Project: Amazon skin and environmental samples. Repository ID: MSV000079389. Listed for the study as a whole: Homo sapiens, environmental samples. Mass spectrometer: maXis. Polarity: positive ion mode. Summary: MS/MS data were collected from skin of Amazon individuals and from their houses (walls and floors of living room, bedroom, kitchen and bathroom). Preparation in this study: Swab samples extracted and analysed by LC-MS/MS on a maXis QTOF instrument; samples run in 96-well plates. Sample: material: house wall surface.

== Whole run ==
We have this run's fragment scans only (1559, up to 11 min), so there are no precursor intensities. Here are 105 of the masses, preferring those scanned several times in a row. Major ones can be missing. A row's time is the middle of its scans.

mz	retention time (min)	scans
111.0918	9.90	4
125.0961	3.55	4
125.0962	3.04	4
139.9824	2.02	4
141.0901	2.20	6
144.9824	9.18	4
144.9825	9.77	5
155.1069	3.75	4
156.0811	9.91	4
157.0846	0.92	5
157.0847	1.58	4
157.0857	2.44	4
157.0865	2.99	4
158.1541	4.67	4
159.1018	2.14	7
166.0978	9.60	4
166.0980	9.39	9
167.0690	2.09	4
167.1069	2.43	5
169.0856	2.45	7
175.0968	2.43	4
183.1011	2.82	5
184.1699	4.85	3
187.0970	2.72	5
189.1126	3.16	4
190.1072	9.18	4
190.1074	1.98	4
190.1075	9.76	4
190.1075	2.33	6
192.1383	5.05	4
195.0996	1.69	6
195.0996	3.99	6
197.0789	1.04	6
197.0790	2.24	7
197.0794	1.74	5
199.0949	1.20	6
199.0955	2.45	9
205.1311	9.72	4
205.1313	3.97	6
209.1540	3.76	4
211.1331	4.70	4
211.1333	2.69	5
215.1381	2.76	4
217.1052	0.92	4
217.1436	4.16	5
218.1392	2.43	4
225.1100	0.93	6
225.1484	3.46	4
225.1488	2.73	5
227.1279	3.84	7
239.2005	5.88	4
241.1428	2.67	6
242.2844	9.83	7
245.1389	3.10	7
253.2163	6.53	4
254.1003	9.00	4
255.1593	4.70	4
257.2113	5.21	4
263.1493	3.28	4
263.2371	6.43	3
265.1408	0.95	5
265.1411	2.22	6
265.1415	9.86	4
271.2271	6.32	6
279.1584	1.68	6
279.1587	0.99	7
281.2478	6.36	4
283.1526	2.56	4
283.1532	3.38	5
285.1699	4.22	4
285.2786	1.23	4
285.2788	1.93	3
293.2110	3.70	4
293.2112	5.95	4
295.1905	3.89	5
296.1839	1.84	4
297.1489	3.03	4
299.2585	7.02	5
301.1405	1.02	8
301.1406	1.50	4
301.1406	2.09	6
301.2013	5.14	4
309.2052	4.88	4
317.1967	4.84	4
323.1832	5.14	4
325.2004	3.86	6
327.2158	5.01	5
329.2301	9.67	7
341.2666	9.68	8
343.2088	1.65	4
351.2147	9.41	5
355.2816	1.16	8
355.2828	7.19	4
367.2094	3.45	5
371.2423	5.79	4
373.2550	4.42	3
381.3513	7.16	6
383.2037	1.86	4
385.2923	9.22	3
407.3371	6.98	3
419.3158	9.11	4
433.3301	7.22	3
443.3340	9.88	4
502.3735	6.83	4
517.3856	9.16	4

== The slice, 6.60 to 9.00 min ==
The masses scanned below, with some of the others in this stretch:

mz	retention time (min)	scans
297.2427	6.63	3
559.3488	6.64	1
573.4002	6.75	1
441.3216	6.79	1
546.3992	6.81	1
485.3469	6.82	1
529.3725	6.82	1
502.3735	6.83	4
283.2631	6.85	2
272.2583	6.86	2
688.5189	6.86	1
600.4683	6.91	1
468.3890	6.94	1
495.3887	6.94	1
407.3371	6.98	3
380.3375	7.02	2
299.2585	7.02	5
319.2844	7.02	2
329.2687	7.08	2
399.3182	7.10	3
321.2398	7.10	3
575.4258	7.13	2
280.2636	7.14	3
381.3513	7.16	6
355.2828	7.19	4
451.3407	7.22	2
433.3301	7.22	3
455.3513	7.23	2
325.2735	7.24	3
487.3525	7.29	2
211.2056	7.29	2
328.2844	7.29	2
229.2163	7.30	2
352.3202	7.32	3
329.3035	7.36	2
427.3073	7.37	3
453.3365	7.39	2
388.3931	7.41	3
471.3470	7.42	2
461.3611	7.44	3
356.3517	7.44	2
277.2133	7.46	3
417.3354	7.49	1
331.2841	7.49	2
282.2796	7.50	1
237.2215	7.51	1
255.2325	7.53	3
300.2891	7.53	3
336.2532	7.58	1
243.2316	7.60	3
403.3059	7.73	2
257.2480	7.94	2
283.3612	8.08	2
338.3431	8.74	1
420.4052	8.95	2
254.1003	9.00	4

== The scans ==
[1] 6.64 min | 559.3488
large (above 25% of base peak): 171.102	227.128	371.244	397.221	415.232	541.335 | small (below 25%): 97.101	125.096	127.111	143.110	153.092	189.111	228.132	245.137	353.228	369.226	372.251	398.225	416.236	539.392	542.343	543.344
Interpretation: Best ion formula, uncertain: C29H51O10+.
Peak assignments:
97.101 C7H13+
125.096 C8H13O+
127.111 C8H15O+
171.102 C9H15O3+
189.111 C9H17O4+
227.128 C12H19O4+
369.226 C20H33O6+
371.244 C20H35O6+
397.221 C21H33O7+
415.232 C21H35O8+
541.335 C29H49O9+ (loss of H2O)
542.343 C29H50O9+•

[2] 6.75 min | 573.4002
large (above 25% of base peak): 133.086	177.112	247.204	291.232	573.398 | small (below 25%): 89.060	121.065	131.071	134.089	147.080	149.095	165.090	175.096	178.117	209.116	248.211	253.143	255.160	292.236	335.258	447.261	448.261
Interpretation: Ion C31H57O9+, likely [M+H]+ of C31H56O9; structure open.
Chance of each structure for C31H56O9 [M+H]+:
CCCCCCC(C)(C)c1ccc(OCCOCCOCCOCCOCCOCCOCCOCCO)cc1 (0.18)
CCCCCCCCCc1ccc(OCCOCCOCCOCCOCCOCCOCCOCCO)cc1 (0.15)
none of these (0.67)
Peak assignments:
121.065 C8H9O+
131.071 C6H11O3+
147.080 C10H11O+
165.090 C10H13O2+
175.096 C8H15O4+
209.116 C12H17O3+
247.204 C17H27O+
253.143 C14H21O4+
255.160 C14H23O4+
291.232 C19H31O2+
335.258 C21H35O3+
447.261 C22H39O9+
573.398 C31H57O9+ precursor

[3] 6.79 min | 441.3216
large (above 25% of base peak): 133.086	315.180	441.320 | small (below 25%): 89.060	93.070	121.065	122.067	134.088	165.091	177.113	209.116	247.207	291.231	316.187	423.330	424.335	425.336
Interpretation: Ion C25H45O6+, likely [M+H]+ of C25H44O6; structure open. Class: Benzene and substituted derivatives.
Chance of each structure for C25H44O6 [M+H]+:
CCCCCCC(C)(C)c1ccc(OCCOCCOCCOCCOCCO)cc1 (0.23)
CCCCCCCCCc1ccc(OCCOCCOCCOCCOCCO)cc1 (0.22)
none of these (0.55)
Peak assignments:
93.070 C7H9+
121.065 C8H9O+
165.091 C10H13O2+
209.116 C12H17O3+
247.207 C17H27O+
291.231 C19H31O2+
315.180 C16H27O6+
441.320 C25H45O6+ precursor

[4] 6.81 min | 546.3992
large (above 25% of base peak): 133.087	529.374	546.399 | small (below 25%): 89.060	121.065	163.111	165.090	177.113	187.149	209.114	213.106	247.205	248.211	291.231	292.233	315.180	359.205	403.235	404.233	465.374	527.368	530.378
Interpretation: [M+NH4]+ of C29H52O8; a weak lead is CCCCCCCCCc1ccc(OCCOCCOCCOCCOCCOCCOCCO)cc1 or something close to it.
Chance of each structure for C29H52O8 [M+NH4]+:
CCCCCCCCCc1ccc(OCCOCCOCCOCCOCCOCCOCCO)cc1 (0.39)
CCCCCCC(C)(C)c1ccc(OCCOCCOCCOCCOCCOCCOCCO)cc1 (0.22)
CCC(C)CCC(CC)c1ccc(OCCOCCOCCOCCOCCOCCOCCO)cc1 (0.04)
none of these (0.35)
Peak assignments:
121.065 C8H9O+
163.111 C11H15O+
165.090 C10H13O2+
187.149 C14H19+
247.205 C17H27O+
291.231 C19H31O2+
315.180 C16H27O6+
359.205 C18H31O7+
403.235 C20H35O8+
529.374 C29H53O8+ (loss of NH3)
546.399 C29H56NO8+ precursor

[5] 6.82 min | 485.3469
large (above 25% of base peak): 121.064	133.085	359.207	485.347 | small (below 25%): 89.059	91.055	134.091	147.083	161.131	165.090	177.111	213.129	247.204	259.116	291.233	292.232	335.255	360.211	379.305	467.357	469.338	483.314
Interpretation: Ion C27H49O7+, likely [M+H]+ of C27H48O7; structure open. Class: Benzene and substituted derivatives.
Chance of each structure for C27H48O7 [M+H]+:
CCCCCCC(C)(C)c1ccc(OCCOCCOCCOCCOCCOCCO)cc1 (0.26)
CCCCCCCCCc1ccc(OCCOCCOCCOCCOCCOCCO)cc1 (0.05)
none of these (0.69)
Peak assignments:
91.055 C7H7+
121.064 C8H9O+
165.090 C10H13O2+
259.116 C12H19O6+
291.233 C19H31O2+
359.207 C18H31O7+
379.305 C20H43O6+
485.347 C27H49O7+ precursor

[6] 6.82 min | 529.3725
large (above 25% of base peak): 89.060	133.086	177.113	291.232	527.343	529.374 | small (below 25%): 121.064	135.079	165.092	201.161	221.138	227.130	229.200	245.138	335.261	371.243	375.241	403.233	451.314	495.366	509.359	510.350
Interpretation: Elutes with scan 4, and the two masses fit one molecule, C29H52O8, as [M+NH4]+ there and [M+H]+ here. So this ion is probably C29H53O8+.

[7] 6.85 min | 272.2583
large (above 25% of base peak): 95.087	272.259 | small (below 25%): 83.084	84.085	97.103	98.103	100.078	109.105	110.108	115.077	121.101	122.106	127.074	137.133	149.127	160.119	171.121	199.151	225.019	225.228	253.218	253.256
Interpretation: Best ion formula, uncertain: C16H34NO2+. Some main peaks are unassigned, so the spectrum may be mixed.

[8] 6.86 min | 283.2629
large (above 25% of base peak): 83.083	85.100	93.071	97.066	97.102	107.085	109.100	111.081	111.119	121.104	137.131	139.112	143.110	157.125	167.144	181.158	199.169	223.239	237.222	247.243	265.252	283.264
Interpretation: Ion C18H35O2+, likely [M+H]+ of C18H34O2; structure open.

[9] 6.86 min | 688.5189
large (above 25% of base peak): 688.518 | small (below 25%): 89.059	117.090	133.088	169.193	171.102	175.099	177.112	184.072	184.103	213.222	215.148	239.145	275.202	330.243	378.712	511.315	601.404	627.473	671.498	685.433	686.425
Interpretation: Best ion formula, uncertain: C34H74NO12+.

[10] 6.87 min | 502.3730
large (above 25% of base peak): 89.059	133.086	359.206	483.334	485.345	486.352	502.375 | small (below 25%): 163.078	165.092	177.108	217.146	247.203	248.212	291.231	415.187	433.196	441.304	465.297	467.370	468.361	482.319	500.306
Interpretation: Elutes with scan 5, and together they fit one molecule, C27H48O7, as [M+H]+ there and [M+NH4]+ here. The ion is then C27H52NO7+.

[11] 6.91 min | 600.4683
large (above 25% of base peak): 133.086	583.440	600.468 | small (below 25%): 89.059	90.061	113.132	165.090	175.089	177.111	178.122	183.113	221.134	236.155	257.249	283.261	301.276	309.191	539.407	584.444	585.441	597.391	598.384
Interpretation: [M+NH4]+ of C30H62O10; probably Polidocanol, CCCCCCCCCCCCOCCOCCOCCOCCOCCOCCOCCOCCOCCO or a near isomer. Class: Organooxygen compounds.
Peak assignments:
89.059 C4H9O2+
113.132 C8H17+
133.086 C6H13O3+
165.090 C10H13O2+
177.111 C8H17O4+
178.122 C11H16NO+
236.155 C18H20+•
257.249 C16H33O2+
309.191 C14H29O7+
583.440 C30H63O10+ (loss of NH3)
600.468 C30H66NO10+ precursor

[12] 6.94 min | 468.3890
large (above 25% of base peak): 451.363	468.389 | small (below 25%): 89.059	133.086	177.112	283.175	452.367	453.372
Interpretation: [M+NH4]+ of C24H50O7; a weak lead is Hexaethylene glycol monododecyl ether, CCCCCCCCCCCCOCCOCCOCCOCCOCCOCCO or something close to it. Class: Organooxygen compounds.
Peak assignments:
283.175 C12H27O7+
451.363 C24H51O7+ (loss of NH3)
468.389 C24H54NO7+ precursor

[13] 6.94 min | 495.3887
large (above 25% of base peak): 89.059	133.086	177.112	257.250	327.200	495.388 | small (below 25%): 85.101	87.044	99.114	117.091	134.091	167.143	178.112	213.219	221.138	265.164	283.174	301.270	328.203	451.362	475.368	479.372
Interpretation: Ion C26H55O8+, likely [M+H]+ of C26H54O8; structure open. Class: Organooxygen compounds.
Chance of each structure for C26H54O8 [M+H]+:
Dodecylheptaglycol, CCCCCCCCCCCCOCCOCCOCCOCCOCCOCCOCCO (0.48)
none of these (0.52)
Peak assignments:
85.101 C6H13+
87.044 C4H7O2+
89.059 C4H9O2+
117.091 C6H13O2+
133.086 C6H13O3+
167.143 C11H19O+
177.112 C8H17O4+
221.138 C10H21O5+
265.164 C12H25O6+
283.174 C12H27O7+
327.200 C14H31O8+
451.362 C24H51O7+ (loss of C2H4O)

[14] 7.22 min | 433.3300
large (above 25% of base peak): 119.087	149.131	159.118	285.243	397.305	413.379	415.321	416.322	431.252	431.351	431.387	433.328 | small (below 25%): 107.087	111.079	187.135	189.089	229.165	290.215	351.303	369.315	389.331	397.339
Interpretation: Best ion formula, uncertain: C27H45O4+. A better scan would help confirm this. Some main peaks are unassigned, so the spectrum may be mixed.

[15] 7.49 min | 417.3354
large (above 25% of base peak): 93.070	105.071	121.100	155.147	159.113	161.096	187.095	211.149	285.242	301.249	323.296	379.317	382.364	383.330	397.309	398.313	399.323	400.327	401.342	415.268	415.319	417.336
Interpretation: Best ion formula, uncertain: C27H45O3+.

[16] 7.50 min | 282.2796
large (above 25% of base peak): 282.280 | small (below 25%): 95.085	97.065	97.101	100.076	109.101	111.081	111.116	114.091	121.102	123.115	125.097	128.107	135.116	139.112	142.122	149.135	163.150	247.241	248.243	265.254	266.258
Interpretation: Composition C18H36NO+; not identified further. Class: Fatty Acyls.
Peak assignments:
95.085 C7H11+
97.065 C6H9O+
97.101 C7H13+
100.076 C5H10NO+
109.101 C8H13+
111.081 C7H11O+
111.116 C8H15+
114.091 C6H12NO+
121.102 C9H13+
125.097 C8H13O+
128.107 C7H14NO+
135.116 C10H15+
139.112 C9H15O+
142.122 C8H16NO+
247.241 C18H31+ (loss of H2O + NH3)
265.254 C18H33O+ (loss of NH3)
282.280 C18H36NO+ precursor

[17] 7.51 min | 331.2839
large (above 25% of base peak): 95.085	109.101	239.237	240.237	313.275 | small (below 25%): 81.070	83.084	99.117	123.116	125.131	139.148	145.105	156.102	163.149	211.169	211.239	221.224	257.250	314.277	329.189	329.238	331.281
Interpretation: Composition C19H39O4+; not identified further.
Peak assignments:
81.070 C6H9+
95.085 C7H11+
99.117 C7H15+
109.101 C8H13+
123.116 C9H15+
139.148 C10H19+
163.149 C12H19+
239.237 C16H31O+ (loss of C3H8O3)
313.275 C19H37O3+ (loss of H2O)
331.281 C19H39O4+ precursor

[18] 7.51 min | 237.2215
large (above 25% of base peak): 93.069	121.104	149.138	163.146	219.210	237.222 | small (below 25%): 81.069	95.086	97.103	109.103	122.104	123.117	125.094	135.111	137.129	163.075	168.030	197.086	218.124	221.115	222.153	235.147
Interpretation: Composition C16H29O+; not identified further. Some main peaks are unassigned, so the spectrum may be mixed.

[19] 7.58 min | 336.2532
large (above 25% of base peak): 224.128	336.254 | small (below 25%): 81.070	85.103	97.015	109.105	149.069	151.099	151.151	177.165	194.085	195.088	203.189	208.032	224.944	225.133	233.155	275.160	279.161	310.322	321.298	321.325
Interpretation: Composition C20H34NO3+; not identified further.
Peak assignments:
81.070 C6H9+
177.165 C13H21+
224.128 C12H18NO3+
233.155 C15H21O2+
336.254 C20H34NO3+ precursor

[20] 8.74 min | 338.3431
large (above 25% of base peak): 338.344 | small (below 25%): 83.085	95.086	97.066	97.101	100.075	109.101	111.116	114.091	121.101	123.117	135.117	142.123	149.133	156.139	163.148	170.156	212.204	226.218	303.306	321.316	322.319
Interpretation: FA 22:1 amide, C22H43NO, [M+H]+ (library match). Belongs to fatty acid amide.
Peak assignments:
83.085 C6H11+
95.086 C7H11+
97.066 C6H9O+
97.101 C7H13+
100.075 C5H10NO+
109.101 C8H13+
111.116 C8H15+
114.091 C6H12NO+
121.101 C9H13+
123.117 C9H15+
135.117 C10H15+
142.123 C8H16NO+
149.133 C11H17+
156.139 C9H18NO+
163.148 C12H19+
226.218 C14H28NO+
303.306 C22H39+ (loss of H2O + NH3)
321.316 C22H41O+ (loss of NH3)
338.344 C22H44NO+ precursor

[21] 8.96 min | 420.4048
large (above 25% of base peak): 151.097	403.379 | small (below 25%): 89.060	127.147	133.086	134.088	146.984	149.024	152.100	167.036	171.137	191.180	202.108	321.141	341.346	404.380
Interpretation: Ion C24H54NO4+, likely [M+NH4]+ of C24H50O4; structure open.
Chance of each structure for C24H50O4 [M+NH4]+:
2-[2-(2-octadecoxyethoxy)ethoxy]ethanol, CCCCCCCCCCCCCCCCCCOCCOCCOCCO (0.50)
CC(C)CCCCCCCCCCCCCCCOCCOCCOCCO (in silico) (0.03)
none of these (0.47)
Peak assignments:
151.097 C6H15O4+
171.137 C10H19O2+
191.180 C14H23+
403.379 C24H51O4+ (loss of NH3)

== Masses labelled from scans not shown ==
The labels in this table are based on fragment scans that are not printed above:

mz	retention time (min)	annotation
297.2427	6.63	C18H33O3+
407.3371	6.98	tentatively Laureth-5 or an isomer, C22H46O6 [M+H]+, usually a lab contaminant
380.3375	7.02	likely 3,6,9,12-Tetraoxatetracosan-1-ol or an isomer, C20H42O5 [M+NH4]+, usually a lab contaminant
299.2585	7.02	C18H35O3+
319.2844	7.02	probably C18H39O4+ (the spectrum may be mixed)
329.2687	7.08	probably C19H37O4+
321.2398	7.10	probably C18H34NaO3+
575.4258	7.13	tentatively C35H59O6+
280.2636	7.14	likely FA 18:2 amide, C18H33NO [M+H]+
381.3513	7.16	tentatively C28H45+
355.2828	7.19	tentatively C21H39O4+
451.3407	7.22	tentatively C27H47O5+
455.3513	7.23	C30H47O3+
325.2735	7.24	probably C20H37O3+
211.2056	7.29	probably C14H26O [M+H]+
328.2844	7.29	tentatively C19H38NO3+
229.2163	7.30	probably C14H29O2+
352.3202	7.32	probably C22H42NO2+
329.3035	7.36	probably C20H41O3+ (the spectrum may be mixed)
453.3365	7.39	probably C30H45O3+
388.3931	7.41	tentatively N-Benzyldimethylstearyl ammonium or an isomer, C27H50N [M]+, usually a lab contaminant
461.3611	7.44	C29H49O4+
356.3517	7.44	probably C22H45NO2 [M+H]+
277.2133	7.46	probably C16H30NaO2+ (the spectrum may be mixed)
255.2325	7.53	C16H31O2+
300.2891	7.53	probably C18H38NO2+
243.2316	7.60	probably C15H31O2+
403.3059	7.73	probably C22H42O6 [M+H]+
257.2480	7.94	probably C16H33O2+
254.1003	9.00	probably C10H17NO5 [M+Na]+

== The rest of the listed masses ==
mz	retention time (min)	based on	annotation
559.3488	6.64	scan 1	tentatively C29H51O10+
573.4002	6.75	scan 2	probably C31H56O9 [M+H]+
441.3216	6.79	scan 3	probably C25H44O6 [M+H]+
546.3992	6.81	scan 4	tentatively CCCCCCCCCc1ccc(OCCOCCOCCOCCOCCOCCOCCO)cc1 or an isomer, C29H52O8 [M+NH4]+, usually a lab contaminant
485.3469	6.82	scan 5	probably C27H48O7 [M+H]+
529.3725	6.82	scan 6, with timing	probably [M+H]+ of the molecule that gives 546.3992 (tentatively CCCCCCCCCc1ccc(OCCOCCOCCOCCOCCOCCOCCO)cc1 or an isomer), usually a lab contaminant
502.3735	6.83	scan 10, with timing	probably [M+NH4]+ of the molecule that gives 485.3469 (C27H48O7)
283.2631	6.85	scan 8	probably C18H34O2 [M+H]+
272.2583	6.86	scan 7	tentatively C16H34NO2+ (the spectrum may be mixed)
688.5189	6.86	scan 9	tentatively C34H74NO12+
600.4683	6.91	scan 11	likely Polidocanol or an isomer, C30H62O10 [M+NH4]+, usually a lab contaminant
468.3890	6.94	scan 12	tentatively Hexaethylene glycol monododecyl ether or an isomer, C24H50O7 [M+NH4]+, usually a lab contaminant
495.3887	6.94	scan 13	probably C26H54O8 [M+H]+
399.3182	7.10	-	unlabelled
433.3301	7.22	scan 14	tentatively C27H45O4+ (the spectrum may be mixed)
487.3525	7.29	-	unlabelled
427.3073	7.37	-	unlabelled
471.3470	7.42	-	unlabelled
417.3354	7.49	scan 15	tentatively C27H45O3+
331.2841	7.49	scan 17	C19H39O4+
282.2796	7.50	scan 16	C18H36NO+
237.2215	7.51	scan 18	probably C16H29O+ (the spectrum may be mixed)
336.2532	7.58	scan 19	C20H34NO3+
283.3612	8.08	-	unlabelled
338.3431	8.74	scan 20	putatively FA 22:1 amide, C22H43NO [M+H]+, usually a lab contaminant
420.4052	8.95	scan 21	probably C24H50O4 [M+NH4]+

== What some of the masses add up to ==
- At 6.81 min, 2 masses probably come from one molecule, tentatively CCCCCCCCCc1ccc(OCCOCCOCCOCCOCCOCCOCCO)cc1 or an isomer (C29H52O8), usually a lab contaminant: 546.3992 [M+NH4]+ and 529.3725 [M+H]+.
- At 6.82 min, 2 masses probably come from one molecule, C27H48O7: 485.3469 [M+H]+ and 502.3735 [M+NH4]+.